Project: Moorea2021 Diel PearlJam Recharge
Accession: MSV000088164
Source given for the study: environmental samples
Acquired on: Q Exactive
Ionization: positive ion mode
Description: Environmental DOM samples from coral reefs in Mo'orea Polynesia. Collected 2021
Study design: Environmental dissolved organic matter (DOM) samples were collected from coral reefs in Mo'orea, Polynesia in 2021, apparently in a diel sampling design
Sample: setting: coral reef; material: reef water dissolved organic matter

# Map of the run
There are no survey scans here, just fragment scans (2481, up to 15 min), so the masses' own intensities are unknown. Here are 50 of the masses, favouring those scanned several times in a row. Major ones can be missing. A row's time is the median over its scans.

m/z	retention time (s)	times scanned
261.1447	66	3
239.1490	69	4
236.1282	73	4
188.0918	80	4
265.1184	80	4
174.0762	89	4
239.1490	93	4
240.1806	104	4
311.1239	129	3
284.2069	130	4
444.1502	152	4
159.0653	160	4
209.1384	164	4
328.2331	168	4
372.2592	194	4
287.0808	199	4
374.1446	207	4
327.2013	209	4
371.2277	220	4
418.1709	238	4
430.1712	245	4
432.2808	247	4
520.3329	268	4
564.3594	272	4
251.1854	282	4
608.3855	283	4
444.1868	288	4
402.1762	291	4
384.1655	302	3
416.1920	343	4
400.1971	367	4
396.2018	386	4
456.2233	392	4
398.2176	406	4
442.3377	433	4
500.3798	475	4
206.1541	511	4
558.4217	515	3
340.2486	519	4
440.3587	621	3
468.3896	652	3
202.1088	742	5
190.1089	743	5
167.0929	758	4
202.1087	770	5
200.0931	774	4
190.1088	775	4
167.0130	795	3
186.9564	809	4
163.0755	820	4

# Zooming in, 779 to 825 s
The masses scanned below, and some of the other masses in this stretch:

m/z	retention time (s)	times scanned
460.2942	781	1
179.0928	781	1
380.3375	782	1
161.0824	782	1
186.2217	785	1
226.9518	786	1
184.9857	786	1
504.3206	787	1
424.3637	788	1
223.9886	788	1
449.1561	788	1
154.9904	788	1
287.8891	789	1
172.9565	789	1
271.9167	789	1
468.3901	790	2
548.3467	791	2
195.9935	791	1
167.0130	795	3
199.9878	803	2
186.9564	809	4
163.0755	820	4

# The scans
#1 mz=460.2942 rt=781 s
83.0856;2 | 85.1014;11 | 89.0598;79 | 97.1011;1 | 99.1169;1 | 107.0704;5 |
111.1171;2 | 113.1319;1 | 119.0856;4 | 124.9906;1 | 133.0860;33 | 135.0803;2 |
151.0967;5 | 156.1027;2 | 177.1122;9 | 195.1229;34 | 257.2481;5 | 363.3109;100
[M+NH4]+ of C20H42O8S; probably CCCCCCCCCCCCOCCOCCOCCOCCOS(=O)(=O)O or a near isomer. (p = 0.75).
Assigned peaks:
85.1014 = C6H13+
89.0598 = C4H9O2+
107.0704 = C4H11O3+
133.0860 = C6H13O3+
151.0967 = C6H15O4+
177.1122 = C8H17O4+
195.1229 = C8H19O5+
257.2481 = C16H33O2+
363.3109 = C20H43O5+ loss of H3NO3S

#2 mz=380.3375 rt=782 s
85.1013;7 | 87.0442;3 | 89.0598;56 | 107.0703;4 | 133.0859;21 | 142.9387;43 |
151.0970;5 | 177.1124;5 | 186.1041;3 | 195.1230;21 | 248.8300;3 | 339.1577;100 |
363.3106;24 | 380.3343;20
The ion is C20H46NO5+. Much of the strong signal is not assigned to this ion.

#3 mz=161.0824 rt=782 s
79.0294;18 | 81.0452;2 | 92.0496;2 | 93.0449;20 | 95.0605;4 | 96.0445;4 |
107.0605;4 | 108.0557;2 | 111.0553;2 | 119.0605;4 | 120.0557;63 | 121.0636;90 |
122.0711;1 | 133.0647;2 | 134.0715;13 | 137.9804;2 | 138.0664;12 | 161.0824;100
The ion is C8H9N4+. (p = 1.00).
Assigned peaks:
79.0294 = C4H3N2+ loss of C4H6N2
93.0449 = C5H5N2+ loss of C3H4N2
107.0605 = C6H7N2+ loss of C2H2N2
119.0605 = C7H7N2+ loss of CH2N2
120.0557 = C6H6N3+ loss of C2H3N
121.0636 = C6H7N3+•
134.0715 = C7H8N3+ loss of HCN
161.0824 = C8H9N4+ precursor

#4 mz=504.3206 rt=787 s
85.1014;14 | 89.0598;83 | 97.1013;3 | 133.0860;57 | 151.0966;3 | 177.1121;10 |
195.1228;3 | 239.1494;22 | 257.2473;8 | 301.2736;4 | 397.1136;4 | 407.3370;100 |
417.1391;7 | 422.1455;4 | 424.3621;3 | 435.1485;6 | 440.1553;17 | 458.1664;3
[M+NH4]+ of C22H46O9S; probably C12-alkyl-5-ethoxy-sulfate, CCCCCCCCCCCCOCCOCCOCCOCCOCCOS(=O)(=O)O or a near isomer. (p = 0.73).
Assigned peaks:
85.1014 = C6H13+
89.0598 = C4H9O2+
133.0860 = C6H13O3+
177.1121 = C8H17O4+
239.1494 = C10H23O6+
257.2473 = C16H33O2+
301.2736 = C18H37O3+
407.3370 = C22H47O6+ loss of H3NO3S

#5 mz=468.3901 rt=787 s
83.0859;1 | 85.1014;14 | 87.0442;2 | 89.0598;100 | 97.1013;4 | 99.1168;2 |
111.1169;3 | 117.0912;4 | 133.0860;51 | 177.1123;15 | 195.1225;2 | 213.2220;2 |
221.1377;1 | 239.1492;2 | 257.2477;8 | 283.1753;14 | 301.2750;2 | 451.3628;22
Ion C24H54NO7+, likely [M+NH4]+ of C24H50O7; structure open. (p = 0.82).
Candidates for C24H50O7 [M+NH4]+, with the chance of each:
Hexaethylene glycol monododecyl ether, CCCCCCCCCCCCOCCOCCOCCOCCOCCOCCO (0.38)
CCCCCCCCCCC(C)OCCOCCOCCOCCOCCOCCO (in silico) (0.05)
not listed (0.57)
Assigned peaks:
85.1014 = C6H13+
97.1013 = C7H13+
257.2477 = C16H33O2+
283.1753 = C12H27O7+ loss of C12H27N
451.3628 = C24H51O7+ loss of NH3

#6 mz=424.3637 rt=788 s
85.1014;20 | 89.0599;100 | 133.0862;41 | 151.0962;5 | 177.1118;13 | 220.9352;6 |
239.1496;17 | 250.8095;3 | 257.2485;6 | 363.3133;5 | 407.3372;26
[M+NH4]+ of C22H46O6; probably Laureth-5, CCCCCCCCCCCCOCCOCCOCCOCCOCCO or a near isomer. (p = 0.81).
Assigned peaks:
85.1014 = C6H13+
151.0962 = C6H15O4+
239.1496 = C10H23O6+ loss of C12H27N
407.3372 = C22H47O6+ loss of NH3

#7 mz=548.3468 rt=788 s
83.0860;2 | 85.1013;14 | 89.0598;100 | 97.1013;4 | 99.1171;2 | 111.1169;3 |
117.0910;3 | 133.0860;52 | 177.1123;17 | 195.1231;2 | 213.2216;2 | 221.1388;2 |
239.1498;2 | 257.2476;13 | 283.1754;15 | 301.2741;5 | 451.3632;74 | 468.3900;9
[M+NH4]+ of C24H50O10S; a weak lead is CCCCCCCCCCCCOCCOCCOCCOCCOCCOCCOS(=O)(=O)O or something close to it. (p = 0.70).
Assigned peaks:
85.1013 = C6H13+
89.0598 = C4H9O2+
133.0860 = C6H13O3+
177.1123 = C8H17O4+
257.2476 = C16H33O2+
283.1754 = C12H27O7+
301.2741 = C18H37O3+
451.3632 = C24H51O7+ loss of H3NO3S

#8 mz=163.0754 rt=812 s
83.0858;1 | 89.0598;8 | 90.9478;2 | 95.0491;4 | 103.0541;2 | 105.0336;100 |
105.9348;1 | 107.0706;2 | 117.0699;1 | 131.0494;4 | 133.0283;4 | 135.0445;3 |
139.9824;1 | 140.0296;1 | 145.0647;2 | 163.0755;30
The ion is C10H11O2+. This scan alone may not settle the call. (p = 0.98).
Assigned peaks:
105.0336 = C7H5O+ loss of C3H6O
131.0494 = C9H7O+ loss of CH4O
133.0283 = C8H5O2+ loss of C2H6
163.0755 = C10H11O2+ precursor

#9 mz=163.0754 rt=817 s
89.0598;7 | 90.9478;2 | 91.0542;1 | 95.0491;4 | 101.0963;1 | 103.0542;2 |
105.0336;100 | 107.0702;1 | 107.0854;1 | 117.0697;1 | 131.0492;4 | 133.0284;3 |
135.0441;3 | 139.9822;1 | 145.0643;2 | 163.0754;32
The ion is C10H11O2+. (p = 1.00).
Assigned peaks:
95.0491 = C6H7O+ loss of C4H4O
105.0336 = C7H5O+ loss of C3H6O
131.0492 = C9H7O+ loss of CH4O
163.0754 = C10H11O2+ precursor

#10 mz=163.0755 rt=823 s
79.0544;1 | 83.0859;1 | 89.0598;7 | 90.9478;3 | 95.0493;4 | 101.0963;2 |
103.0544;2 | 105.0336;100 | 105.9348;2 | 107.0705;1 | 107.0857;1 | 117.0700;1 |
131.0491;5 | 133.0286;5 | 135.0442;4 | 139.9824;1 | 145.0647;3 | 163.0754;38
The ion is C10H11O2+. (p = 1.00).
Assigned peaks:
105.0336 = C7H5O+ loss of C3H6O
131.0491 = C9H7O+ loss of CH4O
133.0286 = C8H5O2+ loss of C2H6
135.0442 = C8H7O2+ loss of C2H4
163.0754 = C10H11O2+ precursor

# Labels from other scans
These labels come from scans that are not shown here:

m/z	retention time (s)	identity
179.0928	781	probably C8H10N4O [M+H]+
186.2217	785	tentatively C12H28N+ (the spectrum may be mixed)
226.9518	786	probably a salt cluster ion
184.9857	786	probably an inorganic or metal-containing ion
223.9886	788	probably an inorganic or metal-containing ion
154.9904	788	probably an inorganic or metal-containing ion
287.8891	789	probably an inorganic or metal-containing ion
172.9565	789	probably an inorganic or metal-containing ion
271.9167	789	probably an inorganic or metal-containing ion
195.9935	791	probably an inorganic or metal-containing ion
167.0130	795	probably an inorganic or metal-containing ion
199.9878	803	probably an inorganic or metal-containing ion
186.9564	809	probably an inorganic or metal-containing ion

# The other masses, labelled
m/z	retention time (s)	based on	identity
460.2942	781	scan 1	likely CCCCCCCCCCCCOCCOCCOCCOCCOS(=O)(=O)O or an isomer, C20H42O8S [M+NH4]+, usually a lab contaminant
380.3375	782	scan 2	probably C20H46NO5+ (the spectrum may be mixed)
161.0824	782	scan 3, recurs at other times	C8H9N4+ (perhaps background, or a peak's tail)
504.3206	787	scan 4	likely C12-alkyl-5-ethoxy-sulfate or an isomer, C22H46O9S [M+NH4]+, usually a lab contaminant
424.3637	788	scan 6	likely Laureth-5 or an isomer, C22H46O6 [M+NH4]+, usually a lab contaminant
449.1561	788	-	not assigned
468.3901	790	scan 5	probably C24H50O7 [M+NH4]+
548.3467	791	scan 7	tentatively CCCCCCCCCCCCOCCOCCOCCOCCOCCOCCOS(=O)(=O)O or an isomer, C24H50O10S [M+NH4]+, usually a lab contaminant
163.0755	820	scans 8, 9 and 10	probably C10H11O2+